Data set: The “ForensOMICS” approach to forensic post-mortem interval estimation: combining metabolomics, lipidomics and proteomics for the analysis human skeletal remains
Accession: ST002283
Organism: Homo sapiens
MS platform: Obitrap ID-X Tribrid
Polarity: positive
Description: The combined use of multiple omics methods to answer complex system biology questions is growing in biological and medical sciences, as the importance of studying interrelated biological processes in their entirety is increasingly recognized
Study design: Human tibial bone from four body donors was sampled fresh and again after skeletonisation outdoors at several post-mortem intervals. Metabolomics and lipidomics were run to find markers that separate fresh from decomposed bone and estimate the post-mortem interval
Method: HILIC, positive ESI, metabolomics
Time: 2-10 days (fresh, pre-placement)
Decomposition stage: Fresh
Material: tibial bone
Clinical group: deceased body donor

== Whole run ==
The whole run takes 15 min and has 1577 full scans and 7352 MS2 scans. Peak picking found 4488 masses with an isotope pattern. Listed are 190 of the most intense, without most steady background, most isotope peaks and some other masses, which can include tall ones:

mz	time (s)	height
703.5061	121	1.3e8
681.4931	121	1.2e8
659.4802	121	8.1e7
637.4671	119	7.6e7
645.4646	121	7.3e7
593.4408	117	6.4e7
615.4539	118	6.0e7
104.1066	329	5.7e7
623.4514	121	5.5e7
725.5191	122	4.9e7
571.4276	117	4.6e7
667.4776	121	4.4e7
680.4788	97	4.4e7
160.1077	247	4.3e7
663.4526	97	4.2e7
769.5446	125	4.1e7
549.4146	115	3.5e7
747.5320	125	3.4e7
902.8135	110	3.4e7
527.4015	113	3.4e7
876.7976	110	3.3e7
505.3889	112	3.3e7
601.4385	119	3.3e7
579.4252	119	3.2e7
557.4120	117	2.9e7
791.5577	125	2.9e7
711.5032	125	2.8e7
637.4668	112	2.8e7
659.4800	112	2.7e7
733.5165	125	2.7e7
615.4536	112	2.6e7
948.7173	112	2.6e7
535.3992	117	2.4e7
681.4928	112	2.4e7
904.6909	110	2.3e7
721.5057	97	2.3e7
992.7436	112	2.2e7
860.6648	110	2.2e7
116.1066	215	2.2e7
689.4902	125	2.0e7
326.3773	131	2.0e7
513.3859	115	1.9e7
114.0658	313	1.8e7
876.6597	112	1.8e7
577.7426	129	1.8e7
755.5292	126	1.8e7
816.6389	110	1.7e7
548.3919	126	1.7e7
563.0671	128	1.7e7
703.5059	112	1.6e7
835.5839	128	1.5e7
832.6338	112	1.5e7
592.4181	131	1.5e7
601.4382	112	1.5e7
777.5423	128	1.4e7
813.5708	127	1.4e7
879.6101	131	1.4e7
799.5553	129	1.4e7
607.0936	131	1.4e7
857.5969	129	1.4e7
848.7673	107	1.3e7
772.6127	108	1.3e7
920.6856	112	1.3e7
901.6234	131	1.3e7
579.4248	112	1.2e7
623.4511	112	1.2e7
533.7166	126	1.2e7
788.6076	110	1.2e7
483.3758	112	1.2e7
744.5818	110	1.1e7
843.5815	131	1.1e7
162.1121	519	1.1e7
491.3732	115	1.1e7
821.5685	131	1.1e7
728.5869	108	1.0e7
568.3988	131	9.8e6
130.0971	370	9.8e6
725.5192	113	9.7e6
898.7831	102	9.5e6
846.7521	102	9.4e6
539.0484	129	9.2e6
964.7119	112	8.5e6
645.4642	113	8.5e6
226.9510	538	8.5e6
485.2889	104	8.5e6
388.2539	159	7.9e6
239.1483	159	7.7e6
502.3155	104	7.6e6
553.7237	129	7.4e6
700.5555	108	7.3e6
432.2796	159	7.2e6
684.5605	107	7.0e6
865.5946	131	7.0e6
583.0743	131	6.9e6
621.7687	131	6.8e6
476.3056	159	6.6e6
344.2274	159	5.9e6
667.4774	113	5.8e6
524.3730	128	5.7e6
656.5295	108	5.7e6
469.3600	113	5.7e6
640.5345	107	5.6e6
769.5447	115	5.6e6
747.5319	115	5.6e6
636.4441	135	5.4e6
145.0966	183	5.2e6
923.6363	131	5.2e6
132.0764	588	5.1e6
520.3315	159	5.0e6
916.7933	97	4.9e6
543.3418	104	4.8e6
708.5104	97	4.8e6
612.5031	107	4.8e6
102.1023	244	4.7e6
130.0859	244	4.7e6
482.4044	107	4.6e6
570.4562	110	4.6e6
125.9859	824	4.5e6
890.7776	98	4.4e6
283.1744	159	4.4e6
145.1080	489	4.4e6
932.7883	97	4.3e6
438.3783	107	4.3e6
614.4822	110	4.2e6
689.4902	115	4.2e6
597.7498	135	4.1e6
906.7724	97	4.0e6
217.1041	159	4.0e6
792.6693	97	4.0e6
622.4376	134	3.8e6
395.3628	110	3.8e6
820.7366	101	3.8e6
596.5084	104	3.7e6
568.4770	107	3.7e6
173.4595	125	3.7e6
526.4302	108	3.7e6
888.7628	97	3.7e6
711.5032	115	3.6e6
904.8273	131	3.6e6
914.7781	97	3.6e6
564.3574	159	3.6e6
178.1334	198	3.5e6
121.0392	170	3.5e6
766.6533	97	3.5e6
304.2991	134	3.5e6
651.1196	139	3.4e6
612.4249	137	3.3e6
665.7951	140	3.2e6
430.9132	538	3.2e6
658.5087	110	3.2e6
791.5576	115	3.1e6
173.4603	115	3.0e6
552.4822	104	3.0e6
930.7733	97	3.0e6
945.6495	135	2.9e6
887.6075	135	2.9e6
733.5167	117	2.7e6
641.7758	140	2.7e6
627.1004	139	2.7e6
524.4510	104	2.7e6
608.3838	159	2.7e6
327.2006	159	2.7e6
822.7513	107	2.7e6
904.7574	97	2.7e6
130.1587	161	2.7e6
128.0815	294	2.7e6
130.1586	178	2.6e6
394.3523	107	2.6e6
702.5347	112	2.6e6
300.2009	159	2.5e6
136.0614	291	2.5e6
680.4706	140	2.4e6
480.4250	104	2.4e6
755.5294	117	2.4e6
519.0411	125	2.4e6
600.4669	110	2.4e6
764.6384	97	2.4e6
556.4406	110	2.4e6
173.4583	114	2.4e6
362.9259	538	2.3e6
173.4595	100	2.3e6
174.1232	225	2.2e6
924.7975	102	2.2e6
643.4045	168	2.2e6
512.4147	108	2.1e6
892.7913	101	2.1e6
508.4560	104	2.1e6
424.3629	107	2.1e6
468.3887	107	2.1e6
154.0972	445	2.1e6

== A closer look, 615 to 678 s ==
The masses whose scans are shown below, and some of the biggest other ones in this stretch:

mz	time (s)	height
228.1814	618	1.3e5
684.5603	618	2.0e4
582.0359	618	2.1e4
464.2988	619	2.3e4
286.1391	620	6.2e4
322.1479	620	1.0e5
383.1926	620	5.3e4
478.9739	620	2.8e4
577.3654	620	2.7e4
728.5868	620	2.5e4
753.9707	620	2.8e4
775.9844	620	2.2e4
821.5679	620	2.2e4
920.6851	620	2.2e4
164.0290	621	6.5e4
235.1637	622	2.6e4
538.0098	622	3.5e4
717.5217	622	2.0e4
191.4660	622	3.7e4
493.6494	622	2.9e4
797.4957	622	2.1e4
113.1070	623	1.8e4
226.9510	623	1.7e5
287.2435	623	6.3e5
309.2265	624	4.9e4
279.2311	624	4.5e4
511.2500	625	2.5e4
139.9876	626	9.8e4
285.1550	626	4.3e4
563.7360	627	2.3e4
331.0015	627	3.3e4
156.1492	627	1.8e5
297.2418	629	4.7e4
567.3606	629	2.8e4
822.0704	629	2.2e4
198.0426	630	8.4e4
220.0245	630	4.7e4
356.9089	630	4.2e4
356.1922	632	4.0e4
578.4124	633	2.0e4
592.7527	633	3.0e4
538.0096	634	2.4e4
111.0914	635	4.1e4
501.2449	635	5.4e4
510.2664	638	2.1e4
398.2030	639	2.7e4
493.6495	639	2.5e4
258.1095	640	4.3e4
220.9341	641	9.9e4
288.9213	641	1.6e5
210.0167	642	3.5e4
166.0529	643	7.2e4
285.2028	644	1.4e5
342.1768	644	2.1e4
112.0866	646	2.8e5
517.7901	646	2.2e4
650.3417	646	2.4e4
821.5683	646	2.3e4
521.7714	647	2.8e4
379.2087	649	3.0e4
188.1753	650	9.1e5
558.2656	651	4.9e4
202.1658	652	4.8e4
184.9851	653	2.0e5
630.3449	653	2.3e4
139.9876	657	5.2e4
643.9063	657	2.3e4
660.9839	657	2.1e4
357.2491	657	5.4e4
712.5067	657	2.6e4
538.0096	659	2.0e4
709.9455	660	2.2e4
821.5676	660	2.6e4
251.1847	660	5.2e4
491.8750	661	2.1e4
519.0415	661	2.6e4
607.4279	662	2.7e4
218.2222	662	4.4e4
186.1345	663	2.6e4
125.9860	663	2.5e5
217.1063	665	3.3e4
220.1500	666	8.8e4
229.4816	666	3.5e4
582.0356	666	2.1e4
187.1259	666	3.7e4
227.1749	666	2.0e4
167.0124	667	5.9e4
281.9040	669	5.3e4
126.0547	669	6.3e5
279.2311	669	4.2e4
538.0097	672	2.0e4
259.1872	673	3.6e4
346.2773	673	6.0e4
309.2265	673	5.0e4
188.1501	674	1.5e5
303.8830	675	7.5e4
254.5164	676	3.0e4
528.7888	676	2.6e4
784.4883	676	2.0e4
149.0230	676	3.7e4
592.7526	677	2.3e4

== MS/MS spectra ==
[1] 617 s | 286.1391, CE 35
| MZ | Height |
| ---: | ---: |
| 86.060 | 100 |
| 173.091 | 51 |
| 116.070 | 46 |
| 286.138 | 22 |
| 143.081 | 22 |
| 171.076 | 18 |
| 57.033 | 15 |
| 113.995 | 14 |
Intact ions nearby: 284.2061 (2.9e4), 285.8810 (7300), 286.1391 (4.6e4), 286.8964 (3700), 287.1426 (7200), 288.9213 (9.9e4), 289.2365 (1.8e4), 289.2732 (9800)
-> C12H20N3O5+; most likely C12H19N3O5 as [M+H]+. No structure assigned. Estimated probability 0.97. Likely class: Carboxylic acids and derivatives.
Fragment ions: 286.138 C12H20N3O5+ precursor; 173.091 C7H13N2O3+ (loss of C5H7NO2); 171.076 C7H11N2O3+ (loss of C5H9NO2); 143.081 C6H11N2O2+ (loss of C6H9NO3); 116.070 C5H10NO2+ (loss of C7H10N2O3); 86.060 C4H8NO+; 57.033 C3H5O+
Possible structures for C12H19N3O5 [M+H]+ (probability): O=C(NCC(=O)N1CCCC1C(=O)O)C1CC(O)CN1 (in silico) (0.22); none of these (0.78)

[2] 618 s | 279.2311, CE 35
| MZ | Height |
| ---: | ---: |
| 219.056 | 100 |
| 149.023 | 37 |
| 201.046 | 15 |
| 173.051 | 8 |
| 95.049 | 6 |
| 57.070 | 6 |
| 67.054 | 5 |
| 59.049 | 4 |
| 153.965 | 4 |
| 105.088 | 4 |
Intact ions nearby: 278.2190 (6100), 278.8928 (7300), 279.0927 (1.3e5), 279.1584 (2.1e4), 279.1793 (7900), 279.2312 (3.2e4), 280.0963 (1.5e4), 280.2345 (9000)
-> Composition C18H31O2+; not identified further. A better scan would help confirm this. Some main peaks are unassigned, so the spectrum may be mixed. The spectrum may be mixed.

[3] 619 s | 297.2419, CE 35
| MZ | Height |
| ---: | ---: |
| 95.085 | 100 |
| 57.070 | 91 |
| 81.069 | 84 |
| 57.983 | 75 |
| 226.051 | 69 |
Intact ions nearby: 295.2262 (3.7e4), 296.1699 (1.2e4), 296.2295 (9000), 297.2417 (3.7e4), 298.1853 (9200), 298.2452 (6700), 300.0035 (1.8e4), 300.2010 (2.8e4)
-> Composition C18H33O3+; not identified further. Estimated probability 1.00.
Fragment ions: 95.085 C7H11+; 81.069 C6H9+; 57.070 C4H9+

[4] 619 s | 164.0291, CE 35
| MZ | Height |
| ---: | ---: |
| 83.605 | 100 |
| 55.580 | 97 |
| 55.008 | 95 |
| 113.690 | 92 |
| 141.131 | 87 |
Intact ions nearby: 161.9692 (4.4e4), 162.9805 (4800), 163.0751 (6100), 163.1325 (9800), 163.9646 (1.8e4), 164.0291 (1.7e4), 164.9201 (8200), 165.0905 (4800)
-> Likely inorganic or metal-containing ion. A better scan would help confirm this. Estimated probability 0.78. The spectrum may be mixed.

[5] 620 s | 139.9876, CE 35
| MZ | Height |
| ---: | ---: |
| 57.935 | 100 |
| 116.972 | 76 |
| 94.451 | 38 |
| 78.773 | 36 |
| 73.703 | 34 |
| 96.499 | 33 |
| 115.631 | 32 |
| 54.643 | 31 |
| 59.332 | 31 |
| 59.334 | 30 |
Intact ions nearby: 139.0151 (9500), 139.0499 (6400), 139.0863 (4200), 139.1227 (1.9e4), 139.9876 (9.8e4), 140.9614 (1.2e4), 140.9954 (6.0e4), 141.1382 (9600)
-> Likely inorganic or metal-containing ion. A better scan would help confirm this. Estimated probability 0.78.

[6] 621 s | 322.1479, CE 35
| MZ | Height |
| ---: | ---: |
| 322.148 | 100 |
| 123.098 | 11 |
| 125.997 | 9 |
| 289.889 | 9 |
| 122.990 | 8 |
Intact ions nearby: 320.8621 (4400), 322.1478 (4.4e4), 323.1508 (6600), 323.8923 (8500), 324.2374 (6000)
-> Best ion formula, uncertain: C12H21N5NaO4+. A better scan would help confirm this.

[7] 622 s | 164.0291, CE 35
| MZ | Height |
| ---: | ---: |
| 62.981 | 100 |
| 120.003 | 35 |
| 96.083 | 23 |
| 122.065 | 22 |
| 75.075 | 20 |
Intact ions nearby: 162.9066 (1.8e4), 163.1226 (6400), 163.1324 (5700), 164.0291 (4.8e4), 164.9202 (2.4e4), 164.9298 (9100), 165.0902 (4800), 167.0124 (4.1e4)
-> Likely inorganic or metal-containing ion. A better scan would help confirm this. Estimated probability 0.78.

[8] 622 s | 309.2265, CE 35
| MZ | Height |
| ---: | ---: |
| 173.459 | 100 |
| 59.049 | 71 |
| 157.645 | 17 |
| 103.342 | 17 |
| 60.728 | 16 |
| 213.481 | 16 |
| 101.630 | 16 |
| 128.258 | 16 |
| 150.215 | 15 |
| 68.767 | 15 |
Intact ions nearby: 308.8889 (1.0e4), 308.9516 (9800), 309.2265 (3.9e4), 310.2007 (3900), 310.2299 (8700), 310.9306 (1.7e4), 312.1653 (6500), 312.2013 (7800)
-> Best ion formula, uncertain: C15H33O6+. A better scan would help confirm this. Some main peaks are unassigned, so the spectrum may be mixed.

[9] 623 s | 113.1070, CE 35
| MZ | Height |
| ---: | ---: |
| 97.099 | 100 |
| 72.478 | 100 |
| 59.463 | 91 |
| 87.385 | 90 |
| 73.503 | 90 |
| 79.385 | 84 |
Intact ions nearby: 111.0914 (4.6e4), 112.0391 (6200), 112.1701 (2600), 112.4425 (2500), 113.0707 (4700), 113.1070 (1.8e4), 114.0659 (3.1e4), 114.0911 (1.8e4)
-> Best ion formula, uncertain: C6H13N2+. Possibly formed in the source. Some main peaks are unassigned, so the spectrum may be mixed.

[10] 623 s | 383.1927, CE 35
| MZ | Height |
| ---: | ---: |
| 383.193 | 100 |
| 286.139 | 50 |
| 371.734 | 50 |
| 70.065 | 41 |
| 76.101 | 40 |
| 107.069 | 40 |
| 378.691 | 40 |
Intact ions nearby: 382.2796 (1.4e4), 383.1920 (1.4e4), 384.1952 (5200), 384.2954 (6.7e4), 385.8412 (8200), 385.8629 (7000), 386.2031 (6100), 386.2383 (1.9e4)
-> C17H27N4O6+; most likely C17H26N4O6 as [M+H]+. No structure assigned. A better scan would help confirm this. Estimated probability 0.89.
Fragment ions: 383.193 C17H27N4O6+ precursor; 286.139 C12H20N3O5+ (loss of C5H7NO); 70.065 C4H8N+
Possible structures for C17H26N4O6 [M+H]+ (probability): O=C(O)C1CCCN1C(=O)CNC(=O)C1CC(O)CN1C(=O)C1CCCN1 (in silico) (0.16); none of these (0.84)

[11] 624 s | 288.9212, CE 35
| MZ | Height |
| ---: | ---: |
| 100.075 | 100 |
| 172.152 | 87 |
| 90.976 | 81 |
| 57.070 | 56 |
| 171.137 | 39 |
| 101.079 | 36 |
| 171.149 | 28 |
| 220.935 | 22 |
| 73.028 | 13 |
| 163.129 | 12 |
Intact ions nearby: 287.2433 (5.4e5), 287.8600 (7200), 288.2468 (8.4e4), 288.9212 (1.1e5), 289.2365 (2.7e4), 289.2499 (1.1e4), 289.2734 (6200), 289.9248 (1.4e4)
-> No annotation.

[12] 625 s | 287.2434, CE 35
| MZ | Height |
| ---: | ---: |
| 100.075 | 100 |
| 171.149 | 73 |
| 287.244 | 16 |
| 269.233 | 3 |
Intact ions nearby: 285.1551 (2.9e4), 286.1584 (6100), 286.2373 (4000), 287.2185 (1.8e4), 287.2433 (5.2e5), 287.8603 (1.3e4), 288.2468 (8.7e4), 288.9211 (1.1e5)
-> Tentatively N1,N12-Diacetylspermine, CC(=O)NCCCNCCCCNCCCNC(C)=O (C14H30N4O2, [M+H]+). Estimated probability 0.66.
Fragment ions: 287.244 C14H31N4O2+ precursor; 171.149 C9H19N2O+ (loss of C5H12N2O); 100.075 C5H10NO+ (loss of C9H21N3O)
Possible structures for C14H30N4O2 [M+H]+ (probability): N1,N12-Diacetylspermine, CC(=O)NCCCNCCCCNCCCNC(C)=O (0.66); none of these (0.34)

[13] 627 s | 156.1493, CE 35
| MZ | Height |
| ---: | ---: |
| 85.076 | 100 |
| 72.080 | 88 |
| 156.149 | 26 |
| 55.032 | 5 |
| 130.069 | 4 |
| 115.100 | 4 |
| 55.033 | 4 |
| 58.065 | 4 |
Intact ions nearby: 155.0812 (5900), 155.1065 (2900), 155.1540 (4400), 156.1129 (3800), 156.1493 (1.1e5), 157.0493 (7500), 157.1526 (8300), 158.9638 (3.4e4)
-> C8H18N3+; most likely C8H17N3 as [M+H]+. No structure assigned. Estimated probability 0.92.
Fragment ions: 156.149 C8H18N3+ precursor; 85.076 C4H9N2+ (loss of C4H9N); 72.080 C4H10N+ (loss of C4H8N2)

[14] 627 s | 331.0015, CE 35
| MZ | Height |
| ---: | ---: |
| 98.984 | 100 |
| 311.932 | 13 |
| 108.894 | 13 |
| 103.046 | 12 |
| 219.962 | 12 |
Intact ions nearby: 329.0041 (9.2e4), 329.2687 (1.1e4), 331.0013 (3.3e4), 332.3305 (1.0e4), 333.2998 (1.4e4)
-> Likely inorganic or metal-containing ion. Estimated probability 0.65.

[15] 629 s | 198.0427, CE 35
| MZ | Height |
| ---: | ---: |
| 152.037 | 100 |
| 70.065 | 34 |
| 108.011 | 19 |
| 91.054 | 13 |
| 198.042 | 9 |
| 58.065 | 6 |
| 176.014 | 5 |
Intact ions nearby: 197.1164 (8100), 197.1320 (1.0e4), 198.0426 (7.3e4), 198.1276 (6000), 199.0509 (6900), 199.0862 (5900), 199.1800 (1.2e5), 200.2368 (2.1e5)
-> C5H12NO5S+; most likely C5H11NO5S as [M+H]+. No structure assigned. Estimated probability 1.00. Likely class: Carboxylic acids and derivatives.
Fragment ions: 198.042 C5H12NO5S+ precursor; 152.037 C4H10NO3S+ (loss of CH2O2); 108.011 C2H6NO2S+ (loss of C3H6O3); 70.065 C4H8N+ (loss of CH4O5S); 58.065 C3H8N+ (loss of C2H4O5S)
Possible structures for C5H11NO5S [M+H]+ (probability): Tauropine, CC(NCCS(=O)(=O)O)C(=O)O (0.49); none of these (0.51)

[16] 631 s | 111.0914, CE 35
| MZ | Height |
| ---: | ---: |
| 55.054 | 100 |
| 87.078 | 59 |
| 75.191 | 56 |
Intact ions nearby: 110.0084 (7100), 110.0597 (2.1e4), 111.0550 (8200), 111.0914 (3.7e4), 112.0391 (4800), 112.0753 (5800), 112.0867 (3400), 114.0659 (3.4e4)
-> Composition C6H11N2+; not identified further. A better scan would help confirm this. Some main peaks are unassigned, so the spectrum may be mixed.

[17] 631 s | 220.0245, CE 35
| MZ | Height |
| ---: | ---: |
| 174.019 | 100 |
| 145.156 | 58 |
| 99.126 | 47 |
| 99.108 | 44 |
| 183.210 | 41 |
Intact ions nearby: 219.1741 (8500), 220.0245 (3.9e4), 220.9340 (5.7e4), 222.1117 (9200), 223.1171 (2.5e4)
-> Appears at about the same time as scan 15, and the two masses fit one molecule, C5H11NO5S, as [M+H]+ there and [M+Na]+ here. So this ion is probably C5H11NNaO5S+.

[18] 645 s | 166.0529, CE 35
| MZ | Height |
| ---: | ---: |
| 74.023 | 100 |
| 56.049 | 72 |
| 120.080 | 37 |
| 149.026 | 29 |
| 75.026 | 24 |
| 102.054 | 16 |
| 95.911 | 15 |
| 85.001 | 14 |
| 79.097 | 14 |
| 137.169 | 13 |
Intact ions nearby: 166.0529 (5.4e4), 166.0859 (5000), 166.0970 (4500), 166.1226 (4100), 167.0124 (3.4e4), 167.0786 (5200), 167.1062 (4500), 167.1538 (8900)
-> Likely Methionine sulfoxide, C[S+]([O-])CCC(N)C(=O)O (C5H11NO3S, [M+H]+). Estimated probability 0.84. Likely class: Carboxylic acids and derivatives.
Fragment ions: 149.026 C5H9O3S+ (loss of NH3); 102.054 C4H8NO2+ (piece *CCC(N)C(=O)O); 74.023 C2H4NO2+ (loss of C3H8OS); 56.049 C3H6N+ (loss of C2H6O3S)
Possible structures for C5H11NO3S [M+H]+ (probability): Methionine sulfoxide, C[S+]([O-])CCC(N)C(=O)O (0.84); none of these (0.16)

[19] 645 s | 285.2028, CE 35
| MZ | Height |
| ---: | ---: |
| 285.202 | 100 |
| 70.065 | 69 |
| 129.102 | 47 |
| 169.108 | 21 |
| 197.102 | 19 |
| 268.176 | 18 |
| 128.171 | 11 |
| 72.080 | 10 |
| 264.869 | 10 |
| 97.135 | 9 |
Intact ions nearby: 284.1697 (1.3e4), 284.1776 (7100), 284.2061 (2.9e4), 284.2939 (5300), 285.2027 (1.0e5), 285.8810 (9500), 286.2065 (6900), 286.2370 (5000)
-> C12H25N6O2+; most likely C12H24N6O2 as [M+H]+. No structure assigned. Estimated probability 0.96. Likely class: Carboxylic acids and derivatives.
Fragment ions: 285.202 C12H25N6O2+ precursor; 268.176 C12H22N5O2+ (loss of NH3); 197.102 C8H13N4O2+ (loss of C4H12N2); 169.108 C7H13N4O+ (loss of C5H12N2O); 129.102 C6H13N2O+ (loss of C6H12N4O); 72.080 C4H10N+; 70.065 C4H8N+
Possible structures for C12H24N6O2 [M+H]+ (probability): NC(N)=NCCCC(N)C(=O)NCC(=O)N1CCCC1 (in silico) (0.22); none of these (0.78)

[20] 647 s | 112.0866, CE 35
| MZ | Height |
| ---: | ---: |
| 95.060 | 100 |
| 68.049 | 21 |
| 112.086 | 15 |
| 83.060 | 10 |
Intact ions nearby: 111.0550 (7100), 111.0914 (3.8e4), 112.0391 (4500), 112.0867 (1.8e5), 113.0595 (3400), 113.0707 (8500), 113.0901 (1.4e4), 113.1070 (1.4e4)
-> Level 2: Histamine | C5H9N3 | [M+H]+ | NCCc1c[nH]cn1. Class: Organic nitrogen compounds / Organonitrogen compounds.
Fragment ions: 112.086 C5H10N3+ precursor; 95.060 C5H7N2+ (loss of NH3); 83.060 C4H7N2+ (loss of CH3N); 68.049 C4H6N+ (loss of CH4N2)

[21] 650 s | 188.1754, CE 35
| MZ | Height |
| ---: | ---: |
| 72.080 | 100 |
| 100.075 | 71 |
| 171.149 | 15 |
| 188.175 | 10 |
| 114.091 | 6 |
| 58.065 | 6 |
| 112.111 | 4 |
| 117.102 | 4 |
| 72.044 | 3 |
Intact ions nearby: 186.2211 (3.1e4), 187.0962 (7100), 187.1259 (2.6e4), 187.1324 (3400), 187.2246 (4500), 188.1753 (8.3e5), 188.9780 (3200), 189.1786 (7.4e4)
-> Level 2: N1-Acetylspermidine | C9H21N3O | [M+H]+ | CC(=O)NCCCNCCCCN. Belongs to Organic acids and derivatives > Carboximidic acids and derivatives.
Fragment ions: 188.175 C9H22N3O+ precursor; 171.149 C9H19N2O+ (loss of NH3); 117.102 C5H13N2O+ (piece *NCCCNC(C)=O); 114.091 C6H12NO+ (loss of C3H10N2); 112.111 C7H14N+ (loss of C2H8N2O); 100.075 C5H10NO+ (piece *CCCNC(C)=O); 72.080 C4H10N+ (piece *CCCCN); 72.044 C3H6NO+ (loss of C6H16N2); 58.065 C3H8N+ (loss of C6H14N2O)

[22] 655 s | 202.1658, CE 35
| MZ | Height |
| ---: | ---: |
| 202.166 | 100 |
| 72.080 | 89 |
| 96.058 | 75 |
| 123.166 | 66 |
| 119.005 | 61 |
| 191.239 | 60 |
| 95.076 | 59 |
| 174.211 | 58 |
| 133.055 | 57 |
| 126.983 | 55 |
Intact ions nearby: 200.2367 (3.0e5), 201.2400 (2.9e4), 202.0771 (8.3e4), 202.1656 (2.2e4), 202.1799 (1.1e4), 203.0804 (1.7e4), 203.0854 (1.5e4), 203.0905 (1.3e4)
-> Composition C8H20N5O+; not identified further. A better scan would help confirm this. The spectrum may be mixed.

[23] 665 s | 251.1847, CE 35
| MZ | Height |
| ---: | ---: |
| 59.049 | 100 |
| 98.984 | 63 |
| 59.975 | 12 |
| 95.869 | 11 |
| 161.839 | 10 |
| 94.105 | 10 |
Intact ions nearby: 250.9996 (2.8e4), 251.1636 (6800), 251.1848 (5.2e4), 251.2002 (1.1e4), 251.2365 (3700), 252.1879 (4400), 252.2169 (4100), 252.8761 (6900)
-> Best ion formula, uncertain: C12H27O5+. A better scan would help confirm this. Some main peaks are unassigned, so the spectrum may be mixed.

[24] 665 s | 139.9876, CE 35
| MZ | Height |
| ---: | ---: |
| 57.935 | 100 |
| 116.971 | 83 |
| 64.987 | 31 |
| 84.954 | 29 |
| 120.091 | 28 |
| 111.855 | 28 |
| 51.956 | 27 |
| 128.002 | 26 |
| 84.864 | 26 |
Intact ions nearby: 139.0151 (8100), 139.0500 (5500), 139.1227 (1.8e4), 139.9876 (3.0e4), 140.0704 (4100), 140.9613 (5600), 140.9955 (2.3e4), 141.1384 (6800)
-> Likely inorganic or metal-containing ion. Estimated probability 0.65.

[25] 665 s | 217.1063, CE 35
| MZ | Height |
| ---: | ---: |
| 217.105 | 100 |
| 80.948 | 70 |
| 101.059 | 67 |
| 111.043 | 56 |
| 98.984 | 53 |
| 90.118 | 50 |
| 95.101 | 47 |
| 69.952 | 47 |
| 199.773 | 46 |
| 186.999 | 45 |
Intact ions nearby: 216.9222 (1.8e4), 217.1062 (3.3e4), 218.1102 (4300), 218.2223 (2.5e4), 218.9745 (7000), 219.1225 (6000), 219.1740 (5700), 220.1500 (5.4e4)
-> Best ion formula, uncertain: C10H17O5+. A better scan would help confirm this. Some main peaks are unassigned, so the spectrum may be mixed.

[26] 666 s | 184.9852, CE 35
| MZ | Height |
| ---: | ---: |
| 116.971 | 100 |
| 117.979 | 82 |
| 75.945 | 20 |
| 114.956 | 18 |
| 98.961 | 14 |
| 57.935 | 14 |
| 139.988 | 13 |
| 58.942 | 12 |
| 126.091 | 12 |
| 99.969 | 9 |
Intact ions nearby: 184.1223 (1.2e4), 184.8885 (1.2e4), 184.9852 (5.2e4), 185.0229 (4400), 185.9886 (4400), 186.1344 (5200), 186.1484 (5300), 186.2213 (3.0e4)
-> Likely inorganic or metal-containing ion. Estimated probability 0.80.

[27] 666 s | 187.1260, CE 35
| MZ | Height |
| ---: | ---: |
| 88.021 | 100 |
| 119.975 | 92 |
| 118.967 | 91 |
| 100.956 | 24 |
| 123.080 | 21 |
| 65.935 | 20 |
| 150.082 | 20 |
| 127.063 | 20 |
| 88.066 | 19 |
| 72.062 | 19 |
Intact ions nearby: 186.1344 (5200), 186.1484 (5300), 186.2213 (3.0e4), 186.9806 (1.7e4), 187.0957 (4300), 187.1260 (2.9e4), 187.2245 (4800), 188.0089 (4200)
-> Best ion formula, uncertain: C9H19N2S+. Some main peaks are unassigned, so the spectrum may be mixed.

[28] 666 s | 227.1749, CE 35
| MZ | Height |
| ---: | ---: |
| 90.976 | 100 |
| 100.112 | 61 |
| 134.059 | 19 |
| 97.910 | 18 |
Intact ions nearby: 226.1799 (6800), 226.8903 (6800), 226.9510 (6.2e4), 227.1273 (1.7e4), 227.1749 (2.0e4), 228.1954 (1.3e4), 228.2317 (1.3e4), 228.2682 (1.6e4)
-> Best ion formula, uncertain: C12H23N2O2+. Some main peaks are unassigned, so the spectrum may be mixed. The spectrum may be mixed.

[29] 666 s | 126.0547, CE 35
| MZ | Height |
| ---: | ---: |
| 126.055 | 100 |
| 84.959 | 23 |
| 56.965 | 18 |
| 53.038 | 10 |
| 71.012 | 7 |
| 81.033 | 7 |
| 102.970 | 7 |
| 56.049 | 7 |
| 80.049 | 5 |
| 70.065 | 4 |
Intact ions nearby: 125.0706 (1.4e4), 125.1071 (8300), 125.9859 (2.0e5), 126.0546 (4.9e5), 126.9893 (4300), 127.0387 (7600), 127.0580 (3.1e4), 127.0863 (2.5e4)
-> C6H8NO2+; most likely C6H7NO2 as [M+H]+. No structure assigned. Estimated probability 0.80.
Fragment ions: 126.055 C6H8NO2+ precursor; 81.033 C5H5O+ (loss of CH3NO); 80.049 C5H6N+ (loss of CH2O2); 71.012 C3H3O2+ (loss of C3H5N); 70.065 C4H8N+ (loss of C2O2); 56.049 C3H6N+ (loss of C3H2O2); 53.038 C4H5+ (loss of C2H3NO2)
Possible structures for C6H7NO2 [M+H]+ (probability): 7-methyl-4H-1,4-oxazepin-5-one, CC1=CC(=O)NC=CO1 (0.09); 2-methyl-4H-1,4-oxazepin-5-one, CC1=CNC(=O)C=CO1 (0.06); Cc1occc(=O)c1N (in silico) (0.04); 2-methyl-1,4-oxazepin-6-ol, CC1=CN=CC(O)=CO1 (0.03); Cc1c(N)occc1=O (in silico) (0.03); none of these (0.75)

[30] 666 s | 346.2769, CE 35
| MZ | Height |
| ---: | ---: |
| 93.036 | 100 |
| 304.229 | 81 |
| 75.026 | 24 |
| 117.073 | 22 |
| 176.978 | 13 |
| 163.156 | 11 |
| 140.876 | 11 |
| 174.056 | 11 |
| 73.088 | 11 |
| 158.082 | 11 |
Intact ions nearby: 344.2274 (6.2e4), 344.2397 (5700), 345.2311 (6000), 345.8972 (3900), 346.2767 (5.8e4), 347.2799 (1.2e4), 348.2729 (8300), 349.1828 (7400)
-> Losses from the precursor: C3H6 to 304.229. Candidate ion formulas, none certain: C19H40NO2S+, score 0.25.

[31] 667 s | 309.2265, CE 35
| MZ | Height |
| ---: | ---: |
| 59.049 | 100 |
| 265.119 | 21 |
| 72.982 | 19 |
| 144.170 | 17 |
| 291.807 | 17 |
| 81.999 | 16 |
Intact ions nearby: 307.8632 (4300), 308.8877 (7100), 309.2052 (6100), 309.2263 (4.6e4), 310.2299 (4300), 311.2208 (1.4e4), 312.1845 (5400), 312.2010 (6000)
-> Tentatively PPG (5), CC(O)COC(C)COC(C)COC(C)COC(C)CO (C15H32O6, [M+H]+). Estimated probability 0.69.
Fragment ions: 59.049 C3H7O+
Possible structures for C15H32O6 [M+H]+ (probability): PPG (5), CC(O)COC(C)COC(C)COC(C)COC(C)CO (0.69); none of these (0.31)

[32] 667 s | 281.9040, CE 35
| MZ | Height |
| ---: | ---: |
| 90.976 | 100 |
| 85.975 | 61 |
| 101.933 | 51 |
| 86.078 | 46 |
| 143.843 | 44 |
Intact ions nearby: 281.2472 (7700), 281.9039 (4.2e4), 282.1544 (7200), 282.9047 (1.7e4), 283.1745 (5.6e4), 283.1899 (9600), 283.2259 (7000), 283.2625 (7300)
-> Likely inorganic or metal-containing ion. Estimated probability 0.65.

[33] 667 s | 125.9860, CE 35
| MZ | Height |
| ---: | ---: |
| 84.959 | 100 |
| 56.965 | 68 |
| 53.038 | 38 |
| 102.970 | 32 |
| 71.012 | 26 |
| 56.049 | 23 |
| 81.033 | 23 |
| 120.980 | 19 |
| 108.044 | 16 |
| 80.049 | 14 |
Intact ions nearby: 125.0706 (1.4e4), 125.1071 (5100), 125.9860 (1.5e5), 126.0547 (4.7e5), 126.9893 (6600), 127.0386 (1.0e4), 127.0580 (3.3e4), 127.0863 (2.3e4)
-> Likely calcium adduct ion: CaC3H4NO2+. Estimated probability 0.65. The spectrum may be mixed.

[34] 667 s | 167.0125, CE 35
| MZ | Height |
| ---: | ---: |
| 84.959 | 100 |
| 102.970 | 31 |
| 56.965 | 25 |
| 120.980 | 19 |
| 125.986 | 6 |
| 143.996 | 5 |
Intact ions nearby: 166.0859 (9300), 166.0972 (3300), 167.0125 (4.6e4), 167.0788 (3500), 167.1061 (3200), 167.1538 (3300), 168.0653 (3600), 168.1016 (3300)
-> Likely calcium adduct ion: CaC5H7N2O2+. Estimated probability 0.75.

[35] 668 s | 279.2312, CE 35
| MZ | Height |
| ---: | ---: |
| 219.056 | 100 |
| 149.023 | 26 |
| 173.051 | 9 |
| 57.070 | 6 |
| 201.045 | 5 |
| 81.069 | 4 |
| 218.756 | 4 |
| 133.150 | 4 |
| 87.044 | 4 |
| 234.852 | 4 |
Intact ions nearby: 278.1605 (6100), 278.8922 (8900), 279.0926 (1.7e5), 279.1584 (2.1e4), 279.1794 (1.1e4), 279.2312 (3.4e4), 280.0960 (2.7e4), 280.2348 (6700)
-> Composition C18H31O2+; not identified further. This ion alone may not settle the call. The spectrum may be mixed.

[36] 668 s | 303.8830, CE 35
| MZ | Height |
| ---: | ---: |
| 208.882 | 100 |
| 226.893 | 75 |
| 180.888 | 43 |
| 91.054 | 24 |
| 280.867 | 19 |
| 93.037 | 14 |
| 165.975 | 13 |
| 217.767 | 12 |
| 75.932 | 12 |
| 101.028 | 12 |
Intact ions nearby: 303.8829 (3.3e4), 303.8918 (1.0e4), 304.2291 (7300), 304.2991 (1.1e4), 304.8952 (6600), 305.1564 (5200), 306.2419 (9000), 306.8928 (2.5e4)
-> Likely inorganic or metal-containing ion. Estimated probability 0.80.

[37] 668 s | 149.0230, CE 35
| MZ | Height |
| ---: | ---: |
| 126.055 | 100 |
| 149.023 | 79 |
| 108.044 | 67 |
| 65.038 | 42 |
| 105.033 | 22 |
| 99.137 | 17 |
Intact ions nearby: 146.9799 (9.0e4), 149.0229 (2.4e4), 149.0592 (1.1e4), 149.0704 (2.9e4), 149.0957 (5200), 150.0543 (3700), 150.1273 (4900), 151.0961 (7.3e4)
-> Composition C8H5O3+; not identified further. A better scan would help confirm this. Some main peaks are unassigned, so the spectrum may be mixed. The spectrum may be mixed.

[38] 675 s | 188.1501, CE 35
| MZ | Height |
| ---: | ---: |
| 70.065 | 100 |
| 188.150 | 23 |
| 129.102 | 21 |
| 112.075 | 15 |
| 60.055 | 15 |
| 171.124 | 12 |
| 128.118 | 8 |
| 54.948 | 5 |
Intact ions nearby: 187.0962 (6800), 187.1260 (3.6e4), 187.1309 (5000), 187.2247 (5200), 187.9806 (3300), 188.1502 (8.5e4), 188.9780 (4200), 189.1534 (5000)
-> Tentatively 2-amino-5-(diaminomethylideneamino)-N-methylpentanamide, CNC(=O)C(N)CCCN=C(N)N (C7H17N5O, [M+H]+). Estimated probability 0.63. Likely class: Carboxylic acids and derivatives.
Fragment ions: 188.150 C7H18N5O+ precursor; 171.124 C7H15N4O+ (loss of NH3); 129.102 C6H13N2O+ (loss of CH5N3); 128.118 C6H14N3+ (loss of CH4N2O); 70.065 C4H8N+ (loss of C3H10N4O)
Possible structures for C7H17N5O [M+H]+ (probability): 2-amino-5-(diaminomethylideneamino)-N-methylpentanamide, CNC(=O)C(N)CCCN=C(N)N (0.63); none of these (0.37)

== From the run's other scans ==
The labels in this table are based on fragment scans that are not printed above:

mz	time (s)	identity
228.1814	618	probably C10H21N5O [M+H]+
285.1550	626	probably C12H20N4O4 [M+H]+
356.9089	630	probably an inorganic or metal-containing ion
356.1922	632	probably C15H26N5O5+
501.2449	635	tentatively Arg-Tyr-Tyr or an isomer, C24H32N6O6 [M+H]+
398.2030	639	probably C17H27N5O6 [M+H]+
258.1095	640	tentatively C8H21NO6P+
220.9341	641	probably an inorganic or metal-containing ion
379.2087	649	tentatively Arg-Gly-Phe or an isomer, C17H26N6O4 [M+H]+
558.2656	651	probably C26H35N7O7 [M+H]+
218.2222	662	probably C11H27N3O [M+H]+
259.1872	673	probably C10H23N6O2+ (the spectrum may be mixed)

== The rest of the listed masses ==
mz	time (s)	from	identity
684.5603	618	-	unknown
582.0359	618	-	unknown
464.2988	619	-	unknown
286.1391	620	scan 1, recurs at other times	probably C12H19N3O5 [M+H]+ (perhaps background, or a peak's tail)
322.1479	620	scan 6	tentatively C12H21N5NaO4+
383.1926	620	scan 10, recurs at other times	probably C17H26N4O6 [M+H]+ (perhaps background, or a peak's tail)
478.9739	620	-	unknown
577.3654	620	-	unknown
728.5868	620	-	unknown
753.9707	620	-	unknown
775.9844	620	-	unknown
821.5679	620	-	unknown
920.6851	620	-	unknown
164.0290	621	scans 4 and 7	probably an inorganic or metal-containing ion
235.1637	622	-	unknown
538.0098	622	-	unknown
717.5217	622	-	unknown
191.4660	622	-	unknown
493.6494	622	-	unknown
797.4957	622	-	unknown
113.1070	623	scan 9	tentatively C6H13N2+ (the spectrum may be mixed)
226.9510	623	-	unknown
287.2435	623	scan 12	tentatively N1,N12-Diacetylspermine, C14H30N4O2 [M+H]+
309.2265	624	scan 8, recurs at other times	tentatively C15H33O6+ (the spectrum may be mixed) (perhaps background, or a peak's tail)
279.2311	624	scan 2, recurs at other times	probably C18H31O2+ (the spectrum may be mixed) (perhaps background, or a peak's tail)
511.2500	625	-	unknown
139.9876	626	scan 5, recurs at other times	probably an inorganic or metal-containing ion (perhaps background, or a peak's tail)
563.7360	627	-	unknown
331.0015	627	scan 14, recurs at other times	probably an inorganic or metal-containing ion (perhaps background, or a peak's tail)
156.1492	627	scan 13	probably C8H17N3 [M+H]+
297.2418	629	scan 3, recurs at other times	C18H33O3+ (perhaps background, or a peak's tail)
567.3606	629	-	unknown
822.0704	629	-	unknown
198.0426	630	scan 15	probably C5H11NO5S [M+H]+
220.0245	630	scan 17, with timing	probably [M+Na]+ of the molecule that gives 198.0426 (C5H11NO5S)
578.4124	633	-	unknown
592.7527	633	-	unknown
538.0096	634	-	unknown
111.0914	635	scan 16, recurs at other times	probably C6H11N2+ (the spectrum may be mixed) (perhaps background, or a peak's tail)
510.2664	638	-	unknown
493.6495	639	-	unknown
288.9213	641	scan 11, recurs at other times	unknown (perhaps background, or a peak's tail)
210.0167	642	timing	probably [M+2Na-H]+ of the molecule that gives 166.0529 (likely Methionine sulfoxide)
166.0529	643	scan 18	likely Methionine sulfoxide, C5H11NO3S [M+H]+
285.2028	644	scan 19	probably C12H24N6O2 [M+H]+
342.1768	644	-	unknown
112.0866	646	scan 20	putatively Histamine, C5H9N3 [M+H]+
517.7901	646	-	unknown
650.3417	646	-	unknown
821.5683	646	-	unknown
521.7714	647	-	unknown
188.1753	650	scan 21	putatively N1-Acetylspermidine, C9H21N3O [M+H]+
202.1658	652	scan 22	probably C8H20N5O+ (the spectrum may be mixed)
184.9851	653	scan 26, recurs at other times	probably an inorganic or metal-containing ion (perhaps background, or a peak's tail)
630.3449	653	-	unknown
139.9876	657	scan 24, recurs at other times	probably an inorganic or metal-containing ion (perhaps background, or a peak's tail)
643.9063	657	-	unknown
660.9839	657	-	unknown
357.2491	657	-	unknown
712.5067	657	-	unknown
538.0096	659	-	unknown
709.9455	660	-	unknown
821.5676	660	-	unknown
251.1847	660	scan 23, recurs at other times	tentatively C12H27O5+ (the spectrum may be mixed) (perhaps background, or a peak's tail)
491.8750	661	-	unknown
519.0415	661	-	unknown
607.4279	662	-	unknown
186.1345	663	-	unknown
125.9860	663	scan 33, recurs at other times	probably a calcium adduct ion (perhaps background, or a peak's tail)
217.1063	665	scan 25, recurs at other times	tentatively C10H17O5+ (the spectrum may be mixed) (perhaps background, or a peak's tail)
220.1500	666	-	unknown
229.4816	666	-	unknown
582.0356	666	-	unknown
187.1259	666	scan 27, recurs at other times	tentatively C9H19N2S+ (the spectrum may be mixed) (perhaps background, or a peak's tail)
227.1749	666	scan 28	tentatively C12H23N2O2+ (the spectrum may be mixed)
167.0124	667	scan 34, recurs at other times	probably a calcium adduct ion (perhaps background, or a peak's tail)
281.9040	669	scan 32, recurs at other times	probably an inorganic or metal-containing ion (perhaps background, or a peak's tail)
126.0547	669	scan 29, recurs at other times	probably C6H7NO2 [M+H]+ (perhaps background, or a peak's tail)
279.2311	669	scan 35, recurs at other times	probably C18H31O2+ (the spectrum may be mixed) (perhaps background, or a peak's tail)
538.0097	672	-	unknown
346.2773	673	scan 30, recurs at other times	unknown (perhaps background, or a peak's tail)
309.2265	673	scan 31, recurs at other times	tentatively PPG (5), C15H32O6 [M+H]+, usually a lab contaminant (perhaps background, or a peak's tail)
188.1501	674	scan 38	tentatively 2-amino-5-(diaminomethylideneamino)-N-methylpentanamide, C7H17N5O [M+H]+
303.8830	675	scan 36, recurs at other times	probably an inorganic or metal-containing ion (perhaps background, or a peak's tail)
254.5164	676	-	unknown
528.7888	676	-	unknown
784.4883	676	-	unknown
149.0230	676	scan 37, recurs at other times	probably C8H5O3+ (the spectrum may be mixed) (perhaps background, or a peak's tail)
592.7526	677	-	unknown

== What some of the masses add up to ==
- At 630 s, 2 masses probably come from one molecule, C5H11NO5S: 198.0426 [M+H]+ and 220.0245 [M+Na]+.
- At 643 s, 2 masses probably come from one molecule, likely Methionine sulfoxide (C5H11NO3S): 166.0529 [M+H]+ and 210.0167 [M+2Na-H]+.